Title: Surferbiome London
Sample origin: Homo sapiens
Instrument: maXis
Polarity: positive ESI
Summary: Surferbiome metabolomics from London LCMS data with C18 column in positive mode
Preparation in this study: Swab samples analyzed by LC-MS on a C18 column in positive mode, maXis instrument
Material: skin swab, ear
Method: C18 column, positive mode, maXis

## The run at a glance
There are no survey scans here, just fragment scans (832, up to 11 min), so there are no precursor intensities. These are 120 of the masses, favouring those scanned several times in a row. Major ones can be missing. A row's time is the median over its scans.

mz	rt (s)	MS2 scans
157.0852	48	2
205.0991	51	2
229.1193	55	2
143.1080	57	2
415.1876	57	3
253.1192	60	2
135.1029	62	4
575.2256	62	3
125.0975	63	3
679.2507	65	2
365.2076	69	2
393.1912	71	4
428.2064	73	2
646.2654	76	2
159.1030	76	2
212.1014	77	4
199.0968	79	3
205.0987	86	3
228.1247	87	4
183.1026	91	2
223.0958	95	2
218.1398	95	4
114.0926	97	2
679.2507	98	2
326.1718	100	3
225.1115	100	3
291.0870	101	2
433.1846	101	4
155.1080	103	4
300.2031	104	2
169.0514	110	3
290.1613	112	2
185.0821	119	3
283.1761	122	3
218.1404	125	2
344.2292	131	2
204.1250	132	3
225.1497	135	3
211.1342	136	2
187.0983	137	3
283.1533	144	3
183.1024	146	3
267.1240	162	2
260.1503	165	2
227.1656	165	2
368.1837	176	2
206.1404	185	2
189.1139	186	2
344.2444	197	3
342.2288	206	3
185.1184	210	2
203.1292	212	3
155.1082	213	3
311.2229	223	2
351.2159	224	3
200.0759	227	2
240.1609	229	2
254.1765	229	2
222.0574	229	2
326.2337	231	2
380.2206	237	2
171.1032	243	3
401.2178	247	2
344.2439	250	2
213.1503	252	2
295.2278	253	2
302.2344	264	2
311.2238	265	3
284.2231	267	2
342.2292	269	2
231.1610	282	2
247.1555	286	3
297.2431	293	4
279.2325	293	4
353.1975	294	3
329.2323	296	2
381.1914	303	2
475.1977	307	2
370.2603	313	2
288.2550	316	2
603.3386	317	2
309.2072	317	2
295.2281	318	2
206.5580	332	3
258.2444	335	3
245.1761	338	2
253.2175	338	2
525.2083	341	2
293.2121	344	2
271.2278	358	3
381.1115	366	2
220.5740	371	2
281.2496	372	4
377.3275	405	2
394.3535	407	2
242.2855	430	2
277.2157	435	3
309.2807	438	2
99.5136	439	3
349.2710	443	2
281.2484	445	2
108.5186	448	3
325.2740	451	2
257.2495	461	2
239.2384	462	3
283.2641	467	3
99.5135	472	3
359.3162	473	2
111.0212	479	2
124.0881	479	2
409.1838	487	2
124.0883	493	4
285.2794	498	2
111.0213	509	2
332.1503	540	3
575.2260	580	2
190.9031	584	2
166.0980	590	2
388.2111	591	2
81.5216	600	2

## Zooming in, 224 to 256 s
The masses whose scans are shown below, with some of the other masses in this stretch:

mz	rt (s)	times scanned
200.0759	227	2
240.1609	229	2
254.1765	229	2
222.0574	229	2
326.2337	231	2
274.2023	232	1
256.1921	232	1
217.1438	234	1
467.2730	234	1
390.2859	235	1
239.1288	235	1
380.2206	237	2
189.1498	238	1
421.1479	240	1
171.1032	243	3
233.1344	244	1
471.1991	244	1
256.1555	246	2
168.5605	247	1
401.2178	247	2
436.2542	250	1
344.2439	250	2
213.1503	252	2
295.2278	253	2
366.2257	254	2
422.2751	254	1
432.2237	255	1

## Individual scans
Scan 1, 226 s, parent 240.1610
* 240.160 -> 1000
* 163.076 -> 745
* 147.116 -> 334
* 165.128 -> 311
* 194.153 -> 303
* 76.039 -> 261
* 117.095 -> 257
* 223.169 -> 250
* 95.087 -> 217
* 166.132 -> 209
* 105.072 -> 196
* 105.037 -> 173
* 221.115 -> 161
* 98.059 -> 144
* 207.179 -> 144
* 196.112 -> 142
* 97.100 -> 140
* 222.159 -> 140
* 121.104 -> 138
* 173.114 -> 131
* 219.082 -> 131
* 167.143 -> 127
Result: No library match. Formula: undetermined. Precursor loses C2H5NO2 to 165.128. Small ions: 167.143 C11H19O+.

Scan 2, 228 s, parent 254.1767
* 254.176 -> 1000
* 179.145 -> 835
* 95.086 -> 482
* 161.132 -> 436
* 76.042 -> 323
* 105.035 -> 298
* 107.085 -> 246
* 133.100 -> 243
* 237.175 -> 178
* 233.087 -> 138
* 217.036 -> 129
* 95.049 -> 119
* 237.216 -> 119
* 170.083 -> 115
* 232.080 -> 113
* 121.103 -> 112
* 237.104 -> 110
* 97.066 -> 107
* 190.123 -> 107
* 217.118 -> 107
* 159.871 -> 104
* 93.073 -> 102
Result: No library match. Formula: undetermined. Precursor loses C2H5NO2 to 179.145. Small ions: 161.132 C12H17+.

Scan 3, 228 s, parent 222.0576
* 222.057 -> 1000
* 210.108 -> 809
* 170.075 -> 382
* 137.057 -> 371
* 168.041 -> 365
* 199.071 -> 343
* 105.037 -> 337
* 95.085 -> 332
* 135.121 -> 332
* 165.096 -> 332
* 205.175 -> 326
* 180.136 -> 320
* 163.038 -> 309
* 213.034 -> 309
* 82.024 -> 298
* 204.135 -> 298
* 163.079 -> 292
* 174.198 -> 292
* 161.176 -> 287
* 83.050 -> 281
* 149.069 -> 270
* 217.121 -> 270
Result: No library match. Formula: undetermined. Small ions: 95.085 C7H11+.

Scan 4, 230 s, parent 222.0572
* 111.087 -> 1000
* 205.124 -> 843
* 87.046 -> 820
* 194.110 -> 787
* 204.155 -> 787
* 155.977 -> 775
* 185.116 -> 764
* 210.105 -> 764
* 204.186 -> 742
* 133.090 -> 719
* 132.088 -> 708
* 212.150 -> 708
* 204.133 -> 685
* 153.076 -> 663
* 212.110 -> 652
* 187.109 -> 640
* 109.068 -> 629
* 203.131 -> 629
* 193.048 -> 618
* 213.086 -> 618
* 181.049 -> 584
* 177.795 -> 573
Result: Ion formula probably C9H13NNaO2S+. This ion alone may not settle the call. Some main peaks are unassigned, so the spectrum may be mixed.

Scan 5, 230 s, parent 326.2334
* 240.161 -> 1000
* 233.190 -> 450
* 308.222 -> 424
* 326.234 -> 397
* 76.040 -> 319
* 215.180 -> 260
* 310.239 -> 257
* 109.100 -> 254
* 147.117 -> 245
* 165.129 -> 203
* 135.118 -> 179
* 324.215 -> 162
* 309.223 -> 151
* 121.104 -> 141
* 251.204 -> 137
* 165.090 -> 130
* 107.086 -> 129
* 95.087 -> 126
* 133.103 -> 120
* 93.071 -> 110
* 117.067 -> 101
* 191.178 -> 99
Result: Ion C18H32NO4+, likely [M+H]+ of C18H31NO4; structure open.

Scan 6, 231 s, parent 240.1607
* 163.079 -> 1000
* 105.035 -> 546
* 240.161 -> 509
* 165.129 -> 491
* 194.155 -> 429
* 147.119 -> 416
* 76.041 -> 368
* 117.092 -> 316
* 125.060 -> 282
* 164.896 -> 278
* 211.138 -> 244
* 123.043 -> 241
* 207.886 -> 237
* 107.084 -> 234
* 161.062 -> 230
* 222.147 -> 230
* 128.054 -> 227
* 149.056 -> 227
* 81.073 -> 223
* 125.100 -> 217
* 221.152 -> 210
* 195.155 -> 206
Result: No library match. Formula: undetermined. Precursor loses CH2O2 to 194.155. Small ions: 125.060 C7H9O2+.

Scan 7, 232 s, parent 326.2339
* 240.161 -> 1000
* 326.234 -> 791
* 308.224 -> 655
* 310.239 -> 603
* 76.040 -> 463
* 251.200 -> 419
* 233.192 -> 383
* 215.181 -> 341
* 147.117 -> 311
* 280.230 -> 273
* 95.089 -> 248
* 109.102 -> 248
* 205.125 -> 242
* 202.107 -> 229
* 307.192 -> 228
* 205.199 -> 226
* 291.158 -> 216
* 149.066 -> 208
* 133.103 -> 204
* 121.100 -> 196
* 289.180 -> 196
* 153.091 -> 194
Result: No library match. Formula: undetermined. Precursor loses C2H5NO2 to 251.200. Small ions: 153.091 C9H13O2+, 147.117 C11H15+.

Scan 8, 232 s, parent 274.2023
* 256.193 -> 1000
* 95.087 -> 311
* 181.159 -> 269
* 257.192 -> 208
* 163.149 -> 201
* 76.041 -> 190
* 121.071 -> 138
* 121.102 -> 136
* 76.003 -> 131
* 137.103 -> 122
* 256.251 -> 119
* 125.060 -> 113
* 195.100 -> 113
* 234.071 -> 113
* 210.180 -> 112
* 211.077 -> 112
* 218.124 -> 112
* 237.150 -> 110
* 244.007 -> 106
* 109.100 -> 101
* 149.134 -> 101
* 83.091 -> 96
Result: Ion C14H28NO4+, likely [M+H]+ of C14H27NO4; structure open.

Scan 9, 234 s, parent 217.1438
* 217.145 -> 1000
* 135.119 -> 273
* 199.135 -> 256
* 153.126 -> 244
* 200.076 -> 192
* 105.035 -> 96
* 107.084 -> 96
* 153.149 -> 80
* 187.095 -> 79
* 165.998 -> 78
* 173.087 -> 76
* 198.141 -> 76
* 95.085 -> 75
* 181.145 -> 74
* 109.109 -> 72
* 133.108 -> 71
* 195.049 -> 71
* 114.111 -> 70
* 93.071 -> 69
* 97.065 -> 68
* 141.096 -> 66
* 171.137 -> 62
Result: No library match. Formula: undetermined. Precursor loses CH2O2 to 171.137. Small ions: 97.065 C6H9O+, 95.085 C7H11+.

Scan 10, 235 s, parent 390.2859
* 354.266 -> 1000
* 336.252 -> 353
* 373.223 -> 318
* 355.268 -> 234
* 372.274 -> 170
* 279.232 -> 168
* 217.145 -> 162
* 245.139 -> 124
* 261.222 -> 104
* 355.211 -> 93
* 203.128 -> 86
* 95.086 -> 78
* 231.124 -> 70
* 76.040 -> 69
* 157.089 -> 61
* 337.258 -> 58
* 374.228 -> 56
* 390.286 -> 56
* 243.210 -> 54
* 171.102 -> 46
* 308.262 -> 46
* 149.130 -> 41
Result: The ion is C20H40NO6+. This scan alone may not settle the call.

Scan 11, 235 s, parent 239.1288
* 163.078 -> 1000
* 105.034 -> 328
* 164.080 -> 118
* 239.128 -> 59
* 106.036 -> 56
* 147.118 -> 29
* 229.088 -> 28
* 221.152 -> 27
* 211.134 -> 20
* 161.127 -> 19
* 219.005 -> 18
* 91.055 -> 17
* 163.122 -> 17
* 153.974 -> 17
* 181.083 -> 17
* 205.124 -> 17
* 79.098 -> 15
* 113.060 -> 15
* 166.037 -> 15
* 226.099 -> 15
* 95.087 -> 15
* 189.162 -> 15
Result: The ion is C13H19O4+. This scan alone may not settle the call. Some main peaks are unassigned, so the spectrum may be mixed.

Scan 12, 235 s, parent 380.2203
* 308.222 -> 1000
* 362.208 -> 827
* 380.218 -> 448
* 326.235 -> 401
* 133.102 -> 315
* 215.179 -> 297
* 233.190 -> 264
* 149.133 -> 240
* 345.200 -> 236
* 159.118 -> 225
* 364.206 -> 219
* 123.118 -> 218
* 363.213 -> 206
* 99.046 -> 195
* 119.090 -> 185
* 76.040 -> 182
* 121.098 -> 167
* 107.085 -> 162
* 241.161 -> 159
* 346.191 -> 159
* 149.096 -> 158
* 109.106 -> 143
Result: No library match. Formula: undetermined. Precursor loses H2O to 362.208. Small ions: 149.096 C10H13O+, 107.085 C8H11+.

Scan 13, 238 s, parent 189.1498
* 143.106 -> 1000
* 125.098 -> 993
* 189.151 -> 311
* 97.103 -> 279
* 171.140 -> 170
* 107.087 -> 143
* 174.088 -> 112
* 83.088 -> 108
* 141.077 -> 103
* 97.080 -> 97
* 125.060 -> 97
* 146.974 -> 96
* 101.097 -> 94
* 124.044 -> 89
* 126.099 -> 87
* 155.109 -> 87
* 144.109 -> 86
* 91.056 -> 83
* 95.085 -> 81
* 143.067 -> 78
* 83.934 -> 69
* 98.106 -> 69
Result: Ion formula probably C10H21O3+. This spectrum alone may not be enough to confirm it.

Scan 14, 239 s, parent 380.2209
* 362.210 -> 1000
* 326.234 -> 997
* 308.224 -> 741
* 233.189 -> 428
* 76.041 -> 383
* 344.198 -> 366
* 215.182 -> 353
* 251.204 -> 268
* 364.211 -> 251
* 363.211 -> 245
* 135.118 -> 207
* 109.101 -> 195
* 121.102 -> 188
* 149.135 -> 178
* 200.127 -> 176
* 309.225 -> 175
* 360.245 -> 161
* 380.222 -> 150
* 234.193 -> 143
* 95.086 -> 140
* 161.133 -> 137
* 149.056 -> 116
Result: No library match. Formula: undetermined. Precursor loses 2 H2O to 344.198. Small ions: 161.133 C12H17+, 109.101 C8H13+, 95.086 C7H11+.

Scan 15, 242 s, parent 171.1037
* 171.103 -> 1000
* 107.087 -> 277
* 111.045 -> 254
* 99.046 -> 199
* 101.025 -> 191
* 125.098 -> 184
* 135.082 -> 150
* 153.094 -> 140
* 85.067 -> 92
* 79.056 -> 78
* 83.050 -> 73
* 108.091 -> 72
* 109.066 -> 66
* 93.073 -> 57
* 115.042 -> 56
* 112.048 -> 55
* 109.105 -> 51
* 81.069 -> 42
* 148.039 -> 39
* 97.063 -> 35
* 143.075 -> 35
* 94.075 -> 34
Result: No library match. Formula: undetermined. Precursor loses 2 H2O to 135.082, CH2O2 to 125.098, CH2O2 + H2O to 107.087. Small ions: 111.045 C6H7O2+.

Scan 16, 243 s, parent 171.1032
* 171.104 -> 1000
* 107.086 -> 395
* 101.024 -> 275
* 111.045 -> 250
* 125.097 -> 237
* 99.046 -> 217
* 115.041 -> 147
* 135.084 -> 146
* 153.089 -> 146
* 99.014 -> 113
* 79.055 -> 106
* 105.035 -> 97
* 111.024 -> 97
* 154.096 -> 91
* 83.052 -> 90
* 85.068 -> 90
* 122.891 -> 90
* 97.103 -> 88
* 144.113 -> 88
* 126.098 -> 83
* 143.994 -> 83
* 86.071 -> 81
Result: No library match. Formula: undetermined. Precursor loses CH2O2 to 125.097, C4H8 to 115.041, CH2O2 + H2O to 107.086, C2H2O3 to 97.103. Small ions: 111.045 C6H7O2+, 107.086 C8H11+, 101.024 C4H5O3+, 79.055 C6H7+.

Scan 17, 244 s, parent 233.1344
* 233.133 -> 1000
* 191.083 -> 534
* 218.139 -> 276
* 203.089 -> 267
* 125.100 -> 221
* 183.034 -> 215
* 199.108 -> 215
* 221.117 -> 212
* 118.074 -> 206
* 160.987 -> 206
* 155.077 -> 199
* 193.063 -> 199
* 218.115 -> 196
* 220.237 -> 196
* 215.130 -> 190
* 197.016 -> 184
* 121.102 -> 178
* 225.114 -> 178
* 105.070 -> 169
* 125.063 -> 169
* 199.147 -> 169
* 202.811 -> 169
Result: Ion formula probably C18H17+. This spectrum alone may not be enough to confirm it.

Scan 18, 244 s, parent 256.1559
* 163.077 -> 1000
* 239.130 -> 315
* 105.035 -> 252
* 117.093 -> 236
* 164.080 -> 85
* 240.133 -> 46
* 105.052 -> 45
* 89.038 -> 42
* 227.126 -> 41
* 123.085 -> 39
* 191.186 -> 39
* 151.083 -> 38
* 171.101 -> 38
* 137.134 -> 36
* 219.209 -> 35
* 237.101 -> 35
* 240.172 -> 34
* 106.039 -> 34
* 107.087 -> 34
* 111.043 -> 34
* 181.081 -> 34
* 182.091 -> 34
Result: The ion is C13H22NO4+. This scan alone may not settle the call.

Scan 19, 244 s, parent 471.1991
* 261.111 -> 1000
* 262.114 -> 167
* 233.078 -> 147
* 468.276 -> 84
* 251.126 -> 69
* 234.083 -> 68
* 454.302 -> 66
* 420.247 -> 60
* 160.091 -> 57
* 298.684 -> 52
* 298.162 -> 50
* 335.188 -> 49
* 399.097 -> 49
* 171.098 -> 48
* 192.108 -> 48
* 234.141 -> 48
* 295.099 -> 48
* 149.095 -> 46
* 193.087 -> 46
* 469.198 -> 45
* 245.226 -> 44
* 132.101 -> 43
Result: Ion formula probably C24H32NaO8+.
Peaks:
149.095 C10H13O+
171.098 C7H16NaO3+
233.078 C11H14NaO4+
245.226 C18H29+
261.111 C15H17O4+

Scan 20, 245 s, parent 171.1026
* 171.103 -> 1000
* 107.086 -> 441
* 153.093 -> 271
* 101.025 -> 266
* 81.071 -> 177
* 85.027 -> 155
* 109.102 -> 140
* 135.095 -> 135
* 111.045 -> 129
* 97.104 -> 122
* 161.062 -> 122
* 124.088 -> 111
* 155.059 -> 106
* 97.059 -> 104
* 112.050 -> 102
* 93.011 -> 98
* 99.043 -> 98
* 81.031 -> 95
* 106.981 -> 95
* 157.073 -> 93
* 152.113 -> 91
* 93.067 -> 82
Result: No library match. Formula: undetermined. Precursor loses CH2O2 + H2O to 107.086.

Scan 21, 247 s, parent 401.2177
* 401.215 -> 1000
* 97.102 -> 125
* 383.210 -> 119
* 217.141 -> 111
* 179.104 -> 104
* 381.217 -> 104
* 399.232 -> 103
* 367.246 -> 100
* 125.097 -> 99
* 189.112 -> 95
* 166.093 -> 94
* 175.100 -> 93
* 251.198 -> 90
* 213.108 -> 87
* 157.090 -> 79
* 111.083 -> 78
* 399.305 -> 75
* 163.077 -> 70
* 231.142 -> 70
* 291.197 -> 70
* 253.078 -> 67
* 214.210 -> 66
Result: Ion formula probably C20H33O8+.

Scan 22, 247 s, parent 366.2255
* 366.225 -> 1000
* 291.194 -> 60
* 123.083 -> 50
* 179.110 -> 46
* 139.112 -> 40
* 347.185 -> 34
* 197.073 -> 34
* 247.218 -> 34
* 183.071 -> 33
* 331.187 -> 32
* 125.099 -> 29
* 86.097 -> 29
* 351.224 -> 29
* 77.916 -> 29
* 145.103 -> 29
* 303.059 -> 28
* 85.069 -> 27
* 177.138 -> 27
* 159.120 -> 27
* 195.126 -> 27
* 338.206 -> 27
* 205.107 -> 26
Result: The ion is C18H33NNaO5+. This ion alone may not settle the call.

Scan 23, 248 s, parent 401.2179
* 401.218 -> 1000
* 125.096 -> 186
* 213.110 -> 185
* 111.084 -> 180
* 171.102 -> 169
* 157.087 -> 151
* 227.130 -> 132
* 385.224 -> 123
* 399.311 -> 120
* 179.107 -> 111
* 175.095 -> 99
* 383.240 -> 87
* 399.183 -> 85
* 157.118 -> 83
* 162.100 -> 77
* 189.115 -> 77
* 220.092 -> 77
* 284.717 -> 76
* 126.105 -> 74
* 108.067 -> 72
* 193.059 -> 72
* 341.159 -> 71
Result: Ion formula probably C20H33O8+. This scan alone may not settle the call.

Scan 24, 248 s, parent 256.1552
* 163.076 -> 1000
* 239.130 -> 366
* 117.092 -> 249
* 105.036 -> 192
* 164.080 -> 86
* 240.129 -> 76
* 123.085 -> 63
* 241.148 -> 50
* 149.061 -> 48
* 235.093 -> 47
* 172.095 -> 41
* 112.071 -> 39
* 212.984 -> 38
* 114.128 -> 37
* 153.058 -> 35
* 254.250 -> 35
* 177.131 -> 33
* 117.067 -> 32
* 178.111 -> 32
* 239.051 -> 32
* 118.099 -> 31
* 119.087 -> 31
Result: Ion formula probably C13H22NO4+. This scan alone may not settle the call.

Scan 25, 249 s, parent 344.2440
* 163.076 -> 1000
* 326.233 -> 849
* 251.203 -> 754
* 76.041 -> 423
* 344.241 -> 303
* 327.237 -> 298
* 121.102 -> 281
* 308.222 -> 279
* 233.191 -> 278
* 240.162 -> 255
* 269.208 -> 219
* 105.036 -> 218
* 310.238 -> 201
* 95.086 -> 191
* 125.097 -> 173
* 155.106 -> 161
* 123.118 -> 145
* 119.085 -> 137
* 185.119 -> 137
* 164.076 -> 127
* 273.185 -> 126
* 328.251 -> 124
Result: The ion is C18H34NO5+.

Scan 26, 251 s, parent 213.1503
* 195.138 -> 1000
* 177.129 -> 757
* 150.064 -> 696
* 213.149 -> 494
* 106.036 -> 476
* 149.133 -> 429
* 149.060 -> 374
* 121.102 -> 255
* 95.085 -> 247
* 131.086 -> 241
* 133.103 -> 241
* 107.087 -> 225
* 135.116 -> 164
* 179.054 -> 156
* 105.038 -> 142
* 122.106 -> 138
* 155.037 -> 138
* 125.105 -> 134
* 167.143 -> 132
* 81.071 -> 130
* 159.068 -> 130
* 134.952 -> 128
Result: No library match. Formula: undetermined. Precursor loses H2O to 195.138, 2 H2O to 177.129, CH2O2 to 167.143, CH2O2 + H2O to 149.133. Small ions: 167.143 C11H19O+, 135.116 C10H15+, 121.102 C9H13+.

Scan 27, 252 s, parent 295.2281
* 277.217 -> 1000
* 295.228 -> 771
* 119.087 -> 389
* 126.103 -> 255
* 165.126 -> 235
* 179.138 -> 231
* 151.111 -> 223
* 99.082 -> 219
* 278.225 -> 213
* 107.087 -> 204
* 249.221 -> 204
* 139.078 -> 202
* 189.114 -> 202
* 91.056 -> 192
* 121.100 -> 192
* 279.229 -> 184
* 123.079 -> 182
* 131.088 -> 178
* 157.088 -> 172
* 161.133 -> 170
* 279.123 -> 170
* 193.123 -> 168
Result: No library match. Formula: undetermined. Precursor loses H2O to 277.217, CH2O2 to 249.221.

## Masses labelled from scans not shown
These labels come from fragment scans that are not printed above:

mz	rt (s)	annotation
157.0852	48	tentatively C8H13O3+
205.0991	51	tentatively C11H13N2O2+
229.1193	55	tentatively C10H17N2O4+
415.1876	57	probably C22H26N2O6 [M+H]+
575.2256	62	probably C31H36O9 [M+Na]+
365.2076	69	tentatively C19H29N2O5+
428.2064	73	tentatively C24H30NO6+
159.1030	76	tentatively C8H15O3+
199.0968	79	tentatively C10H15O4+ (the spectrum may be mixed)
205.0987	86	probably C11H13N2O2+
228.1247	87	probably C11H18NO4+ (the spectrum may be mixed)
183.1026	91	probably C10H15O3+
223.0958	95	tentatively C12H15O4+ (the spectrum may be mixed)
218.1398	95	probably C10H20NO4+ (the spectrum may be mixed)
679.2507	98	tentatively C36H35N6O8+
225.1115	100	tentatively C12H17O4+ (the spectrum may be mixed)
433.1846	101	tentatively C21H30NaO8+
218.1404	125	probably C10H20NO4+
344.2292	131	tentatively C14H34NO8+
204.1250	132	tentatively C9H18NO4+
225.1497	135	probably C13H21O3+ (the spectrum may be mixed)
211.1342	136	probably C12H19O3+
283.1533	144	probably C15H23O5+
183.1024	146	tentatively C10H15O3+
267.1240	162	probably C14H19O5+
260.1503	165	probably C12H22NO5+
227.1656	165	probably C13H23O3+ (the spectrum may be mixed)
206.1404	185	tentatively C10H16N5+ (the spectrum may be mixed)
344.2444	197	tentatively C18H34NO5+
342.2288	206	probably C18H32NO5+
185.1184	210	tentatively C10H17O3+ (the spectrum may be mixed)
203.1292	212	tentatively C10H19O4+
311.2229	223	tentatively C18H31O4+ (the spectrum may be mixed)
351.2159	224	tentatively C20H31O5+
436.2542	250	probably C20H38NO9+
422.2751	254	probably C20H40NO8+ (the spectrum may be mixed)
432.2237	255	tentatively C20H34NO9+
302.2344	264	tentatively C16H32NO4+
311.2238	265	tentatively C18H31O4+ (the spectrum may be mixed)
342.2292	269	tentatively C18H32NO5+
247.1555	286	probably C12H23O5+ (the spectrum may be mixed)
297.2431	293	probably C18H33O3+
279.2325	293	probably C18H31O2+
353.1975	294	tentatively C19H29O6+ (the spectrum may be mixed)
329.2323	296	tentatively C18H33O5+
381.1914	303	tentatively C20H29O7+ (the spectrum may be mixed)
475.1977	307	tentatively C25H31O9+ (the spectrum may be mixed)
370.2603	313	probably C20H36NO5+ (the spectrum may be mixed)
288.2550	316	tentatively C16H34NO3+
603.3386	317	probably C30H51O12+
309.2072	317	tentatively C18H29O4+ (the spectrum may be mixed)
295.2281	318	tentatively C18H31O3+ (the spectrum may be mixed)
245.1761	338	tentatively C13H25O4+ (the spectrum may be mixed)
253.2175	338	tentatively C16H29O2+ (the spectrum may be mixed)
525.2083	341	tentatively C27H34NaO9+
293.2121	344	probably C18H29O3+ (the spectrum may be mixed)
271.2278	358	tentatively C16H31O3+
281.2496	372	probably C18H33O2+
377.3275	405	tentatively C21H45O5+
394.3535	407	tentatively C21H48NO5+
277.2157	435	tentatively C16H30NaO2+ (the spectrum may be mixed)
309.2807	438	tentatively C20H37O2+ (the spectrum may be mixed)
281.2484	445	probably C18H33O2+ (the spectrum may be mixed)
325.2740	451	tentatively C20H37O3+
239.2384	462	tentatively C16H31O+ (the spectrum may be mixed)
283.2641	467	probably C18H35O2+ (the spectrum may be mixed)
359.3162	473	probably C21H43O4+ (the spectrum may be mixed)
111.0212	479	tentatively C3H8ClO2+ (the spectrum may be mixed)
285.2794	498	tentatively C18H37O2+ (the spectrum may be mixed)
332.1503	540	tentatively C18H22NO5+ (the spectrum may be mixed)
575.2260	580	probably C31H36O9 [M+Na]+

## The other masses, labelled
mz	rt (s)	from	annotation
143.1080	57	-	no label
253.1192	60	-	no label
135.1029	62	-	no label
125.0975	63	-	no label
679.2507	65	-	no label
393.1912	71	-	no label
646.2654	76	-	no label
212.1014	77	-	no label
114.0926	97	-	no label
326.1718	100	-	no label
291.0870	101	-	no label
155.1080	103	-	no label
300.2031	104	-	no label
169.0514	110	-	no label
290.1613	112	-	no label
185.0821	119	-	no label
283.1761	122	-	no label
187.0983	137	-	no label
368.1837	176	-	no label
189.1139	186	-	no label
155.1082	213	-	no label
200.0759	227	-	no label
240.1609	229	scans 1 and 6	no label
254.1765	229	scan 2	no label
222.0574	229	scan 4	tentatively C9H13NNaO2S+ (the spectrum may be mixed)
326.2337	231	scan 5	probably C18H31NO4 [M+H]+
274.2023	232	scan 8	probably C14H27NO4 [M+H]+
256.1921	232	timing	probably [M+H-H2O]+ of the molecule that gives 274.2023 (C14H27NO4)
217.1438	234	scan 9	no label
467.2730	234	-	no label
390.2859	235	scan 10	probably C20H40NO6+
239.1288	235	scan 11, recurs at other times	probably C13H19O4+ (the spectrum may be mixed) (perhaps background, or a peak's tail)
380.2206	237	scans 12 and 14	no label
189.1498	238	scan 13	tentatively C10H21O3+
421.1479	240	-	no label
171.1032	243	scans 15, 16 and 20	no label
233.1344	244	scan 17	tentatively C18H17+
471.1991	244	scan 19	tentatively C24H32NaO8+
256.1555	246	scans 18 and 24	probably C13H22NO4+
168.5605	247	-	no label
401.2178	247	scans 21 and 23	tentatively C20H33O8+
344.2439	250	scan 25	probably C18H34NO5+
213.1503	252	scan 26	no label
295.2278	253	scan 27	no label
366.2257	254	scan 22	probably C18H33NNaO5+
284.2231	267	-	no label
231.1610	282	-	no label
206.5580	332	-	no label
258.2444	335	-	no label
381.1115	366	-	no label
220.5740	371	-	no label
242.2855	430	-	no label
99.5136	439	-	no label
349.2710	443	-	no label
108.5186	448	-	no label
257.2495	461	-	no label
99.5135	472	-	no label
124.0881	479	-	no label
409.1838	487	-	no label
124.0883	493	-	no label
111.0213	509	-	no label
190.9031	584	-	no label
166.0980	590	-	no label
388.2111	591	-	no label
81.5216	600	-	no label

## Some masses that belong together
- At 232 s, 2 masses probably come from one molecule, C14H27NO4: 274.2023 [M+H]+ and 256.1921 [M+H-H2O]+.